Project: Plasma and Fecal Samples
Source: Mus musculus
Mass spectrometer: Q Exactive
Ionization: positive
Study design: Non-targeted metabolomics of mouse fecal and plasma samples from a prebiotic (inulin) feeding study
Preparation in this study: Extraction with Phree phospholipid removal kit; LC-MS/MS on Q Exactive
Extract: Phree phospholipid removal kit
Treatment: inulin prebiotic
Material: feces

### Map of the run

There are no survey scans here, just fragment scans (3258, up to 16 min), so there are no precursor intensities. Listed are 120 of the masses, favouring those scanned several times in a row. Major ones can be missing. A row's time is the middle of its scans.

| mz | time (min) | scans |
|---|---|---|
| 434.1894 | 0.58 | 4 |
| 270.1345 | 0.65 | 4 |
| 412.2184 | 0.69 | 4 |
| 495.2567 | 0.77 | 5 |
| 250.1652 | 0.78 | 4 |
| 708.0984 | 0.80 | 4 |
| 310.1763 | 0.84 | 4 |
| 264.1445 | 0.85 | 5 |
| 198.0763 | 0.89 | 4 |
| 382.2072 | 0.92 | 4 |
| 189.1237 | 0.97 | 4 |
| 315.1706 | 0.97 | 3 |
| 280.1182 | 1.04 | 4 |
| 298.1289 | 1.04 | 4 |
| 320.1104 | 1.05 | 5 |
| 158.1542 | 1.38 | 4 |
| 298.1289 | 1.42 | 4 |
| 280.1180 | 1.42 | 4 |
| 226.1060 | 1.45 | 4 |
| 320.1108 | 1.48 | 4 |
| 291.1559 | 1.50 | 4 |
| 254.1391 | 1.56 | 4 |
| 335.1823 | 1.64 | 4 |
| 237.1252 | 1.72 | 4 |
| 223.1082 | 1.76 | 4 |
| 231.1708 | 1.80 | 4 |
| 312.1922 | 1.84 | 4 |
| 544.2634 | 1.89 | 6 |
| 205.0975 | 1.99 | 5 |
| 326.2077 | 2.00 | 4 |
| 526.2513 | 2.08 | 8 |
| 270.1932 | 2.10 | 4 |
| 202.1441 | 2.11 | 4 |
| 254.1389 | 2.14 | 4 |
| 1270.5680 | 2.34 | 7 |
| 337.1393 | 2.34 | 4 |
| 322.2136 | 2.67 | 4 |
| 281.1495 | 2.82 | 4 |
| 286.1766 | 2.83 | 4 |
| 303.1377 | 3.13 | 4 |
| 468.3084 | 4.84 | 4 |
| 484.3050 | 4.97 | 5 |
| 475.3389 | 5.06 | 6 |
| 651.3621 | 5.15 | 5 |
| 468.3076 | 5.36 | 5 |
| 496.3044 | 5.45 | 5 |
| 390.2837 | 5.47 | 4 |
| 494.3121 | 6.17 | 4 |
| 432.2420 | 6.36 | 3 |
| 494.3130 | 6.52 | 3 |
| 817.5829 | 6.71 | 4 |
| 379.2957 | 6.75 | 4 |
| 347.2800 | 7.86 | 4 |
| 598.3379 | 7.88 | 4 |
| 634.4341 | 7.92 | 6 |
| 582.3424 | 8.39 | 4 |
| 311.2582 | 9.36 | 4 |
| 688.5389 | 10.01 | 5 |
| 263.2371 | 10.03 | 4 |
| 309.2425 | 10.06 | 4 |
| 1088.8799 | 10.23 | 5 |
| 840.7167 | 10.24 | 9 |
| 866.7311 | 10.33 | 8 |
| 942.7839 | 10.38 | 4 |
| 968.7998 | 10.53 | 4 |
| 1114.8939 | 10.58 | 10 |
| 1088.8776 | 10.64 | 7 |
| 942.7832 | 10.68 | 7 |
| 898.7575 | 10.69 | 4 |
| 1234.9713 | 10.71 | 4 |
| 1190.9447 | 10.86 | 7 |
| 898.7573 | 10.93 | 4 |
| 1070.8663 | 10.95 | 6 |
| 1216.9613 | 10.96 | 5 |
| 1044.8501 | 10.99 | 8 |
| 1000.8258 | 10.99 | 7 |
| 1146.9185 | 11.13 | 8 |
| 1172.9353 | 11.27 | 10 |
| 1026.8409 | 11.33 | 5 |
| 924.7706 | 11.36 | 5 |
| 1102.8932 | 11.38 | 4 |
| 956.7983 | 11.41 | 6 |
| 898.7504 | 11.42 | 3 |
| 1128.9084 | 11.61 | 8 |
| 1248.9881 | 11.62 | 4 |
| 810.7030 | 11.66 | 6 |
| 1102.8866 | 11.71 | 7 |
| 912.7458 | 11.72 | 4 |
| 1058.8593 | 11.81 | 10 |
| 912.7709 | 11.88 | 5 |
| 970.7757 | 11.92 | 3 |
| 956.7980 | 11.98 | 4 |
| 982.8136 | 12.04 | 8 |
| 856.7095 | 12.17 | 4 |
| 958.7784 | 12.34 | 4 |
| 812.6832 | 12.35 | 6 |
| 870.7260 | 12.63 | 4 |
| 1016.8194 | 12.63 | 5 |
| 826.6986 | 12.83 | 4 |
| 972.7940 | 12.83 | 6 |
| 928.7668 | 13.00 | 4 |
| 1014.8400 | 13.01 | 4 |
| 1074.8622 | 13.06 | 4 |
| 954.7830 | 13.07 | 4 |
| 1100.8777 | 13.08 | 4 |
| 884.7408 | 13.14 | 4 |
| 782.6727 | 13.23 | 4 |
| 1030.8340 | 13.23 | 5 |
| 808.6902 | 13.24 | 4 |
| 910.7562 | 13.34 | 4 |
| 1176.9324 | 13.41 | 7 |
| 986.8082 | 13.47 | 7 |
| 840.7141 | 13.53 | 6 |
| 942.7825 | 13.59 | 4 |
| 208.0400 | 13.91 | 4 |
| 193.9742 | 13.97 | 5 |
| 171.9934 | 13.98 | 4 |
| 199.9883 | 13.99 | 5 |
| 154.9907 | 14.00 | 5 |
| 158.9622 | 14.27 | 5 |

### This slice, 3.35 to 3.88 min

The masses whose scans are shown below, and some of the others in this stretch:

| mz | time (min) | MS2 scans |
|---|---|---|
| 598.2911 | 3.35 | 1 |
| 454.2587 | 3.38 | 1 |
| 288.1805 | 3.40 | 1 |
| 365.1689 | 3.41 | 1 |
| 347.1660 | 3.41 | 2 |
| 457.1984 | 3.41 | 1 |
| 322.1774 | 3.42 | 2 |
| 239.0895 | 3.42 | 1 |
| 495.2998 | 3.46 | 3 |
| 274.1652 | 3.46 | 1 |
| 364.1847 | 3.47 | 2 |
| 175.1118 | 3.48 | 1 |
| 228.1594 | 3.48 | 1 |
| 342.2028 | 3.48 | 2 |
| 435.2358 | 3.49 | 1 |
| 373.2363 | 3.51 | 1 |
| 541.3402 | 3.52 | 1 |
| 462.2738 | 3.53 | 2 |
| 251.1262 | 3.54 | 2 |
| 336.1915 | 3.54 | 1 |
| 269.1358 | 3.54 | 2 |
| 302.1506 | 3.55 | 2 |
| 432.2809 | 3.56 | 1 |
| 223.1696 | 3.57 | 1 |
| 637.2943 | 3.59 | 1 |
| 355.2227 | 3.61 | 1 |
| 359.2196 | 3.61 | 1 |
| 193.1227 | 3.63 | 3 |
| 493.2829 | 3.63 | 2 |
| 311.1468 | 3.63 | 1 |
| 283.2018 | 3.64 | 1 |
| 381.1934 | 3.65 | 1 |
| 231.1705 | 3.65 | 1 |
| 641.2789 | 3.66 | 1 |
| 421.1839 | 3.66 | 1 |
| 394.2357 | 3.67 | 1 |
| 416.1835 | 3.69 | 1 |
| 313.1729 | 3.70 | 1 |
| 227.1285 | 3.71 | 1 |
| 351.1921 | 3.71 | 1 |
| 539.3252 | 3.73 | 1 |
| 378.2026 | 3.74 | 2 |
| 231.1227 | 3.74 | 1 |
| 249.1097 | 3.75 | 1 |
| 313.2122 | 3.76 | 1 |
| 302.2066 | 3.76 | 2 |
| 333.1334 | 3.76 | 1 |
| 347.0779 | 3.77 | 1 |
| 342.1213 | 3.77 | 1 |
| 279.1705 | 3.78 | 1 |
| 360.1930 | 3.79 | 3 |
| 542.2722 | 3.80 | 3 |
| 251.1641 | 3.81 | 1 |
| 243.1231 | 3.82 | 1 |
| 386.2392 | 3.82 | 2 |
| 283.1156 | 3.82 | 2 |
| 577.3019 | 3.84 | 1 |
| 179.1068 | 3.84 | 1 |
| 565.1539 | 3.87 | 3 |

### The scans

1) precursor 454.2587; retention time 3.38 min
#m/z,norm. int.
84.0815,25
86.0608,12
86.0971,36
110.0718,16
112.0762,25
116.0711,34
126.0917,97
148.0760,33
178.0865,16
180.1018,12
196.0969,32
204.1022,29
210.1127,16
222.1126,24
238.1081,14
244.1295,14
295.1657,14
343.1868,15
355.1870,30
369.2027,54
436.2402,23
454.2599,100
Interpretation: Low-mass fragments fit 126.0917 C7H12NO+, 116.0711 C5H10NO2+, 112.0762 C6H10NO+, 86.0971 C5H12N+, 86.0608 C4H8NO+, 84.0815 C5H10N+. No formula scored well. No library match.

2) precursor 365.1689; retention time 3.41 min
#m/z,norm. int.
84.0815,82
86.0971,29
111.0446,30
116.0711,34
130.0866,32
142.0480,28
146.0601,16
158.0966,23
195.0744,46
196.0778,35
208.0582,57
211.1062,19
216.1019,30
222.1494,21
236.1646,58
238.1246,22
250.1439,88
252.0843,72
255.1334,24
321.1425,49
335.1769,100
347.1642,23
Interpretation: Low-mass fragments fit 158.0966 C11H12N+, 130.0866 C6H12NO2+, 116.0711 C5H10NO2+, 111.0446 C6H7O2+, 86.0971 C5H12N+, 84.0815 C5H10N+. No formula scored well. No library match.

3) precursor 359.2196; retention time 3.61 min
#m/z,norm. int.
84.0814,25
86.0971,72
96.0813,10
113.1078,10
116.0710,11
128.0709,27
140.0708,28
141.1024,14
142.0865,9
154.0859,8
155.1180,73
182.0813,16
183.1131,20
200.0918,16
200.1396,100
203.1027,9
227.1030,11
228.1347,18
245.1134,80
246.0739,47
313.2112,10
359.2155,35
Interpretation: Ion C17H31N2O6+, likely [M+H]+ of C17H30N2O6; structure open. This scan alone may not settle the call.
Annotated peaks: 359.2155: precursor; 245.1134: C10H17N2O5+; 227.1030: C10H15N2O4+; 203.1027: C8H15N2O4+; 200.0918: C9H14NO4+; 183.1131: C9H15N2O2+; 182.0813: C9H12NO3+; 155.1180: C8H15N2O+; 154.0859: C8H12NO2+; 142.0865: C7H12NO2+; 141.1024: C7H13N2O+; 140.0708: C7H10NO2+; 128.0709: C6H10NO2+; 116.0710: C5H10NO2+; 113.1078: C6H13N2+; 96.0813: C6H10N+; 86.0971: C5H12N+; 84.0814: C5H10N+

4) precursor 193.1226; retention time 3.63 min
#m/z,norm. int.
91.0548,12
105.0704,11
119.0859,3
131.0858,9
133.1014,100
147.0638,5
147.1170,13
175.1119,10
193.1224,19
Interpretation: [M+H-H2O]+ of C12H18O3, probably Jasmonic acid, CCC=CCC1C(=O)CCC1CC(=O)O.
Annotated peaks: 193.1224: precursor; 175.1119: C12H15O+; 147.1170: C11H15+; 133.1014: C10H13+; 131.0858: C10H11+; 105.0704: C8H9+; 91.0548: C7H7+
Possible structures for C12H18O3 [M+H-H2O]+ (probability): Jasmonic acid, CCC=CCC1C(=O)CCC1CC(=O)O: 0.75; other: 0.25

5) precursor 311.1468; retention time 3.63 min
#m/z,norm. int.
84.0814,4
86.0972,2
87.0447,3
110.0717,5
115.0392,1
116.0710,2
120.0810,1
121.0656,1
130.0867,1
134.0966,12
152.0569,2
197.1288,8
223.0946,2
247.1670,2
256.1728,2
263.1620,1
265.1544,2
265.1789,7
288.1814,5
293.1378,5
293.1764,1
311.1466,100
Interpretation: Mass differences fit H2O to 293.1378. Low-mass fragments fit 134.0966 C9H12N+, 130.0867 C6H12NO2+, 121.0656 C8H9O+, 120.0810 C8H10N+, 116.0710 C5H10NO2+, 115.0392 C5H7O3+, 110.0717 C5H8N3+, 87.0447 C4H7O2+, 86.0972 C5H12N+, 84.0814 C5H10N+. No formula scored well. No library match.

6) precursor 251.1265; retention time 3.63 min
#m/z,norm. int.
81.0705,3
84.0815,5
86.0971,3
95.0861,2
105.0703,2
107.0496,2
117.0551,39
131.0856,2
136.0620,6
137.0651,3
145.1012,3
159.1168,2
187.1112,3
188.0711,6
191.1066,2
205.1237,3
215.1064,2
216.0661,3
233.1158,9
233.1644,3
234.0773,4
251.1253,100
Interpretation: Mass differences fit H2O to 233.1158. Low-mass fragments fit 159.1168 C12H15+, 145.1012 C11H13+, 136.0620 C5H6N5+, 131.0856 C10H11+, 117.0551 C5H9O3+, 107.0496 C7H7O+, 105.0703 C8H9+, 95.0861 C7H11+, 86.0971 C5H12N+, 84.0815 C5H10N+, 81.0705 C6H9+. No formula scored well. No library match.

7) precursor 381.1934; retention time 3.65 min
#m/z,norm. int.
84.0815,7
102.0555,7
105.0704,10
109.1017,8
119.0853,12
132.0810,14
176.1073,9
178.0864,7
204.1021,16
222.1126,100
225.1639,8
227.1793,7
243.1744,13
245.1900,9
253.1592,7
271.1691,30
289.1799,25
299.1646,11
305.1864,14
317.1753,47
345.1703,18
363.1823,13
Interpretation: Mass differences fit H2O to 363.1823. Formula candidates: C19H30N2O4P+, score 0.58; C21H25N4O3+, score 0.32. The first would be C19H29N2O4P as [M+H]+. Under C19H30N2O4P+: peaks explained: 253.1592 C18H21O+, 245.1900 C17H25O+, 243.1744 C17H23O+, 227.1793 C17H23+, 225.1639 C17H21+, 176.1073 C11H14NO+, 132.0810 C9H10N+, 119.0853 C9H11+, 109.1017 C8H13+, 105.0704 C8H9+, 84.0815 C5H10N+. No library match.

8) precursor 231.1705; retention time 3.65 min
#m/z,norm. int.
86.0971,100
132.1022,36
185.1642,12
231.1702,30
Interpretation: Ion C11H23N2O3+, likely [M+H]+ of C11H22N2O3; structure open. Class: Carboxylic acids and derivatives.
Annotated peaks: 231.1702: precursor; 132.1022: C6H14NO2+; 86.0971: C5H12N+
Possible structures for C11H22N2O3 [M+H]+ (probability): Valylleucine, CC(C)CC(NC(=O)C(N)C(C)C)C(=O)O: 0.25; ValylIsoleucine, CCC(C)C(NC(=O)C(N)C(C)C)C(=O)O: 0.11; Leucylvaline, CC(C)CC(N)C(=O)NC(C(=O)O)C(C)C: 0.04; other: 0.60

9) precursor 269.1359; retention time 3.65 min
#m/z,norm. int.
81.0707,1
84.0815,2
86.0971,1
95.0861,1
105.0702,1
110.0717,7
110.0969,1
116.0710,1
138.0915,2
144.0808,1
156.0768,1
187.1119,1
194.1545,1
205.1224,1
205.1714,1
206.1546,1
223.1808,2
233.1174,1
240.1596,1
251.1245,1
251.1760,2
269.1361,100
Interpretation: Mass differences fit H2O to 251.1245. Low-mass fragments fit 156.0768 C6H10N3O2+, 144.0808 C10H10N+, 138.0915 C8H12NO+, 116.0710 C5H10NO2+, 110.0969 C7H12N+, 110.0717 C5H8N3+, 105.0702 C8H9+, 95.0861 C7H11+, 81.0707 C6H9+. No formula scored well. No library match.

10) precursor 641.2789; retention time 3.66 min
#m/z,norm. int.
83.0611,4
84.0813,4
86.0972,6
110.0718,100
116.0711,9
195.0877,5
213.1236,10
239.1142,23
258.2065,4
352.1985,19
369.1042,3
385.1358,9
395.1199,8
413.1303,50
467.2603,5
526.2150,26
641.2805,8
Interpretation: Low-mass fragments fit 116.0711 C5H10NO2+, 86.0972 C5H12N+. No formula scored well. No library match.

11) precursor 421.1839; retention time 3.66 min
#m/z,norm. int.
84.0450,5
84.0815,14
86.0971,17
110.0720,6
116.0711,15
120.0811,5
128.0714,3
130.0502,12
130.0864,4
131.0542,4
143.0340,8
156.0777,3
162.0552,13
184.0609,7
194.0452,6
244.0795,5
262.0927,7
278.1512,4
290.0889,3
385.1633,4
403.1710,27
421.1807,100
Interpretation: Mass differences fit 2 H2O to 385.1633. Low-mass fragments fit 130.0864 C6H12NO2+, 130.0502 C5H8NO3+, 128.0714 C6H10NO2+, 120.0811 C8H10N+, 116.0711 C5H10NO2+, 86.0971 C5H12N+, 84.0815 C5H10N+, 84.0450 C4H6NO+. No formula scored well. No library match.

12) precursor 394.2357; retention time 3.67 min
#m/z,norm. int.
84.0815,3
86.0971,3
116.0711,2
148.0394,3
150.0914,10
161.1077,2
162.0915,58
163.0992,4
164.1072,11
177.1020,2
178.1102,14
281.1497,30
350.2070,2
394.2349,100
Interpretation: Ion formula probably C20H32N3O5+.
Annotated peaks: 394.2349: precursor; 281.1497: C14H21N2O4+; 178.1102: C10H14N2O+•; 164.1072: C10H14NO+; 162.0915: C10H12NO+; 161.1077: C10H13N2+; 150.0914: C9H12NO+; 148.0394: C8H6NO2+; 116.0711: C5H10NO2+; 86.0971: C5H12N+; 84.0815: C5H10N+

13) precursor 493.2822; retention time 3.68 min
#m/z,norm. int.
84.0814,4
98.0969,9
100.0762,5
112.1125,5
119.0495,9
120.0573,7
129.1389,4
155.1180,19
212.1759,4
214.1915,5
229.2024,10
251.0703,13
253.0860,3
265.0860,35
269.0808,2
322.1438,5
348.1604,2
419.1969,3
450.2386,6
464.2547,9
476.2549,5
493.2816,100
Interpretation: Tentatively O=C1C2c3cc(ccc3OC2c2ccc(O)cc2)C2CC(O)=NCCCN1CCCCNCCCN2 or a related isomer (C28H36N4O4, [M+H]+). Class: 2-arylbenzofuran flavonoids.
Annotated peaks: 493.2816: precursor; 476.2549: C28H34N3O4+; 464.2547: C27H34N3O4+; 450.2386: C26H32N3O4+; 419.1969: C25H27N2O4+; 348.1604: C22H22NO3+; 322.1438: C20H20NO3+; 269.0808: C16H13O4+; 265.0860: C17H13O3+; 253.0860: C16H13O3+; 251.0703: C16H11O3+; 229.2024: C11H25N4O+; 214.1915: C11H24N3O+; 212.1759: C11H22N3O+; 155.1180: C8H15N2O+; 129.1389: C7H17N2+; 120.0573: C8H8O+•; 119.0495: C8H7O+; 112.1125: C7H14N+; 100.0762: C5H10NO+; 98.0969: C6H12N+; 84.0814: C5H10N+
Possible structures for C28H36N4O4 [M+H]+ (probability): O=C1C2c3cc(ccc3OC2c2ccc(O)cc2)C2CC(O)=NCCCN1CCCCNCCCN2: 0.35; O=C1CC2NCCCNCCCCN(CCCN1)C(=O)C=Cc1ccc(O)c(c1)Oc1ccc2cc1: 0.12; O=C1CC2NCCCNCCCCN(CCCN1)C(=O)C1c3c(cccc32)OC1c1ccc(O)cc1: 0.11; O=C1CC2NCCCCNCCCN(CCCN1)C(=O)C1c3cc2ccc3OC1c1ccc(O)cc1: 0.06; other: 0.36

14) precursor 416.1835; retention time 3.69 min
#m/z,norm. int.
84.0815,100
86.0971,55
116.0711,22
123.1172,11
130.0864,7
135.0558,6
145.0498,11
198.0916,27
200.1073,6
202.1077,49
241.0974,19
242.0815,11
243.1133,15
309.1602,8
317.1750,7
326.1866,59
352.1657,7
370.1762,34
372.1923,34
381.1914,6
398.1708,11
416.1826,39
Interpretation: Ion formula probably C21H26N3O6+.
Annotated peaks: 416.1826: precursor; 398.1708: C21H24N3O5+; 372.1923: C20H26N3O4+; 370.1762: C20H24N3O4+; 352.1657: C20H22N3O3+; 326.1866: C19H24N3O2+; 317.1750: C19H25O4+; 309.1602: C19H21N2O2+; 243.1133: C14H15N2O2+; 242.0815: C14H12NO3+; 241.0974: C14H13N2O2+; 202.1077: C9H16NO4+; 200.1073: C13H14NO+; 198.0916: C13H12NO+; 145.0498: C6H9O4+; 135.0558: C7H7N2O+; 130.0864: C6H12NO2+; 123.1172: C9H15+; 116.0711: C5H10NO2+; 86.0971: C5H12N+; 84.0815: C5H10N+

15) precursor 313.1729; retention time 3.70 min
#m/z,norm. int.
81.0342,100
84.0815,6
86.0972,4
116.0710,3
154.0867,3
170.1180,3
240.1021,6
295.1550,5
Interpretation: Low-mass fragments fit 84.0815 C5H10N+, 81.0342 C5H5O+. No formula scored well. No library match.

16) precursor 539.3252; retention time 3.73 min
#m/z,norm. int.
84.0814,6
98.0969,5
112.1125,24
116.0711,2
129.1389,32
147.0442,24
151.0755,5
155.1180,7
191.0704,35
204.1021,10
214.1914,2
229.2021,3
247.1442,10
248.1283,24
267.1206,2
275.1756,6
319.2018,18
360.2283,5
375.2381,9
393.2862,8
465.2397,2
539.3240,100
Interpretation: Ion C30H43N4O5+, likely [M+H]+ of C30H42N4O5; structure open.
Annotated peaks: 539.3240: precursor; 465.2397: C27H33N2O5+; 393.2862: C21H37N4O3+; 360.2283: C20H30N3O3+; 319.2018: C18H27N2O3+; 275.1756: C16H23N2O2+; 248.1283: C14H18NO3+; 247.1442: C14H19N2O2+; 229.2021: C11H25N4O+; 214.1914: C11H24N3O+; 204.1021: C12H14NO2+; 191.0704: C11H11O3+; 155.1180: C8H15N2O+; 151.0755: C9H11O2+; 147.0442: C9H7O2+; 129.1389: C7H17N2+; 116.0711: C5H10NO2+; 112.1125: C7H14N+; 98.0969: C6H12N+; 84.0814: C5H10N+
Possible structures for C30H42N4O5 [M+H]+ (probability): COc1ccc(C=CC(=O)N2CCCCNCCCNC(c3ccc(O)cc3)CC(=O)NCCC2)cc1OC (in silico): 0.13; other: 0.87

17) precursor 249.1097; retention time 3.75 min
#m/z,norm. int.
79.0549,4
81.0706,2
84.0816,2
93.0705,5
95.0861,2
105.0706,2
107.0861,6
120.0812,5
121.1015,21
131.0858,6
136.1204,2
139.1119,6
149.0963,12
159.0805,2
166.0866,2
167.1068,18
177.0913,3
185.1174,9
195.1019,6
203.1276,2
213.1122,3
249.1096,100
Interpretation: Low-mass fragments fit 149.0963 C10H13O+, 139.1119 C9H15O+, 121.1015 C9H13+, 120.0812 C8H10N+, 107.0861 C8H11+, 105.0706 C8H9+, 95.0861 C7H11+, 93.0705 C7H9+, 84.0816 C5H10N+, 81.0706 C6H9+, 79.0549 C6H7+. No formula scored well. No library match.

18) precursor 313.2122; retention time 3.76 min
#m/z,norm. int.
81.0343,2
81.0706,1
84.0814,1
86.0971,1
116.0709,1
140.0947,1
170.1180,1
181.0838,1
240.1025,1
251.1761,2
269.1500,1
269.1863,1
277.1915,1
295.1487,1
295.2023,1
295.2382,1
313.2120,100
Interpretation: Ion formula C16H29N2O4+; adduct and structure open.
Annotated peaks: 313.2120: precursor; 295.2023: C16H27N2O3+; 277.1915: C16H25N2O2+; 269.1863: C14H25N2O3+; 269.1500: C13H21N2O4+; 251.1761: C14H23N2O2+; 170.1180: C9H16NO2+; 116.0709: C5H10NO2+; 86.0971: C5H12N+; 84.0814: C5H10N+; 81.0706: C6H9+; 81.0343: C5H5O+

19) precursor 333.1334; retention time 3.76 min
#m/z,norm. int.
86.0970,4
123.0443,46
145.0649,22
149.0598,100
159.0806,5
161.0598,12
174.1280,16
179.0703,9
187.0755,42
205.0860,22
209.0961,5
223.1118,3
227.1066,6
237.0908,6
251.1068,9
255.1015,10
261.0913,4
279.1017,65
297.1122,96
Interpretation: Ion formula C18H21O6+; adduct and structure open.
Annotated peaks: 297.1122: C18H17O4+; 279.1017: C18H15O3+; 261.0913: C18H13O2+; 255.1015: C16H15O3+; 251.1068: C17H15O2+; 237.0908: C16H13O2+; 227.1066: C15H15O2+; 209.0961: C15H13O+; 205.0860: C12H13O3+; 187.0755: C12H11O2+; 179.0703: C10H11O3+; 161.0598: C10H9O2+; 159.0806: C11H11O+; 149.0598: C9H9O2+; 145.0649: C10H9O+; 123.0443: C7H7O2+

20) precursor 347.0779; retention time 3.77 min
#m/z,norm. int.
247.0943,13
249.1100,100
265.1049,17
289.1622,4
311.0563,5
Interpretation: No formula scored well. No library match.

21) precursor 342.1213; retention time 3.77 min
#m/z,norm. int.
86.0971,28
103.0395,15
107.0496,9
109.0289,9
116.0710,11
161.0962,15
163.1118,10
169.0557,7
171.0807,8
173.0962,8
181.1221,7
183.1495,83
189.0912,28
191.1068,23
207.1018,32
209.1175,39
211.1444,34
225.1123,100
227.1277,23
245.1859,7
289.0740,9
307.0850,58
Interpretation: Ion formula probably C12H24NO8S+. Some main peaks are unassigned, so the spectrum may be mixed.

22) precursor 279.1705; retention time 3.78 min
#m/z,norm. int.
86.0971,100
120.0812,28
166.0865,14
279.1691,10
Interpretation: Ion formula C15H23N2O3+; adduct and structure open. Class: Carboxylic acids and derivatives.
Annotated peaks: 279.1691: precursor; 166.0865: C9H12NO2+; 120.0812: C8H10N+; 86.0971: C5H12N+

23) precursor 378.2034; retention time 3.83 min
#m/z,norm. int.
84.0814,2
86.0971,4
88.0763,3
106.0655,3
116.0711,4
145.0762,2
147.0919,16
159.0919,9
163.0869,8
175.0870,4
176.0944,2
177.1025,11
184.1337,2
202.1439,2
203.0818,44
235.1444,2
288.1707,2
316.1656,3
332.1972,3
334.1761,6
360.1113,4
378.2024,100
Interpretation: Ion formula probably C19H28N3O5+. This ion alone may not settle the call.
Annotated peaks: 378.2024: precursor; 334.1761: C17H24N3O4+; 332.1972: C18H26N3O3+; 316.1656: C17H22N3O3+; 288.1707: C16H22N3O2+; 235.1444: C13H19N2O2+; 203.0818: C11H11N2O2+; 202.1439: C10H20NO3+; 184.1337: C10H18NO2+; 177.1025: C10H13N2O+; 175.0870: C10H11N2O+; 163.0869: C9H11N2O+; 159.0919: C10H11N2+; 147.0919: C9H11N2+; 145.0762: C9H9N2+; 116.0711: C5H10NO2+; 106.0655: C7H8N+; 88.0763: C4H10NO+; 86.0971: C5H12N+; 84.0814: C5H10N+

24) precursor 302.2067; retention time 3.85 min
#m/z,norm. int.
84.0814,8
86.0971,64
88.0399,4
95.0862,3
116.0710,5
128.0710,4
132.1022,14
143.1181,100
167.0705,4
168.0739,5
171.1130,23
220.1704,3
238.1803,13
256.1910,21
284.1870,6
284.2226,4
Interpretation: Low-mass fragments fit 143.1181 C7H15N2O+, 132.1022 C6H14NO2+, 86.0971 C5H12N+, 84.0814 C5H10N+. No formula scored well. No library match.

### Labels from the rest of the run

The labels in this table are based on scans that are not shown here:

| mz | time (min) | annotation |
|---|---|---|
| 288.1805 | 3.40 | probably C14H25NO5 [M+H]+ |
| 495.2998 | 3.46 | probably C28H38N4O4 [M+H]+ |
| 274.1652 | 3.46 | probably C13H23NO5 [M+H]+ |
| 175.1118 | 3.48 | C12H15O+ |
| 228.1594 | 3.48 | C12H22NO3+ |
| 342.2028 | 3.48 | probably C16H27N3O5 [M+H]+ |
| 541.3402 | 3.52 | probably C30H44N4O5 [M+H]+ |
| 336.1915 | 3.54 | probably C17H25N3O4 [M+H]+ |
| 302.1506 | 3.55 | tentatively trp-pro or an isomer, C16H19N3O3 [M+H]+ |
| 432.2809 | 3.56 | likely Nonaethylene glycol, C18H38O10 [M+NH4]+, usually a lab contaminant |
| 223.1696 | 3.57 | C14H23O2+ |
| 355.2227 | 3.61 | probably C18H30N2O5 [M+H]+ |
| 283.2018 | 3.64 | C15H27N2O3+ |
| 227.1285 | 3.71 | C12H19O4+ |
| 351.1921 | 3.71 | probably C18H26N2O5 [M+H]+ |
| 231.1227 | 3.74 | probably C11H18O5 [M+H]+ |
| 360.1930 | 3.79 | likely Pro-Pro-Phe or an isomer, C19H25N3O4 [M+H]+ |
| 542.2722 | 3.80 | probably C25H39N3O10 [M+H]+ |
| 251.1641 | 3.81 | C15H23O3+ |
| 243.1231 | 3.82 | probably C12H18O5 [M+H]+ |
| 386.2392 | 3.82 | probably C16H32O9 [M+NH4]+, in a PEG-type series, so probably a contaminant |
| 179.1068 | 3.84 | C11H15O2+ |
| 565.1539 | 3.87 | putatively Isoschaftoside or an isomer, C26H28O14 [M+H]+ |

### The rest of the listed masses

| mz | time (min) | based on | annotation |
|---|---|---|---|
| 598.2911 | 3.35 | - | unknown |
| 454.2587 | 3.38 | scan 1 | unknown |
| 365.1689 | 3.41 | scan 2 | unknown |
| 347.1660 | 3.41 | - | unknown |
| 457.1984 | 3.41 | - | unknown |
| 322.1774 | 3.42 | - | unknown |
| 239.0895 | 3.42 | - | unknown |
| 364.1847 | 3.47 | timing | probably [M+Na]+ of the molecule that gives 342.2028 (C16H27N3O5) |
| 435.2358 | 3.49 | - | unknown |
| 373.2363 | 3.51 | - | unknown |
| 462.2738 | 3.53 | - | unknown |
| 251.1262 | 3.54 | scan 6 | unknown |
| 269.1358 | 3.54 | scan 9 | unknown |
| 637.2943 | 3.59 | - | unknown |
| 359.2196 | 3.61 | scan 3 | probably C17H30N2O6 [M+H]+ |
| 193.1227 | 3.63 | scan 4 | likely Jasmonic acid, C12H18O3 [M+H-H2O]+ |
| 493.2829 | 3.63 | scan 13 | tentatively O=C1C2c3cc(ccc3OC2c2ccc(O)cc2)C2CC(O)=NCCCN1CCCCNCCCN2 or an isomer, C28H36N4O4 [M+H]+ |
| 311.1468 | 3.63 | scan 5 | unknown |
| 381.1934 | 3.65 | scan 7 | unknown |
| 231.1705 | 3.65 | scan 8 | probably C11H22N2O3 [M+H]+ |
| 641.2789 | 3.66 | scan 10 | unknown |
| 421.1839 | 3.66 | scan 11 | unknown |
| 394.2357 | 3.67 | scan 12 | tentatively C20H32N3O5+ |
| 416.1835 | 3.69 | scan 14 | tentatively C21H26N3O6+ |
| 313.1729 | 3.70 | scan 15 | unknown |
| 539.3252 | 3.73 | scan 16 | probably C30H42N4O5 [M+H]+ |
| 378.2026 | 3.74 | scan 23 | tentatively C19H28N3O5+ |
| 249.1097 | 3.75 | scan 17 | unknown |
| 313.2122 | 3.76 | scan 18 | C16H29N2O4+ |
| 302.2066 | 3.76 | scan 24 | unknown |
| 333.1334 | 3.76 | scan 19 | C18H21O6+ |
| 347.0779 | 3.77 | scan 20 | unknown |
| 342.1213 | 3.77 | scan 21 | tentatively C12H24NO8S+ (the spectrum may be mixed) |
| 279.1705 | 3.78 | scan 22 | C15H23N2O3+ |
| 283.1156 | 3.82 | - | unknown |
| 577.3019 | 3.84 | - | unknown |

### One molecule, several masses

- At 3.48 min, 2 masses probably come from one molecule, C16H27N3O5: 342.2028 [M+H]+ and 364.1847 [M+Na]+.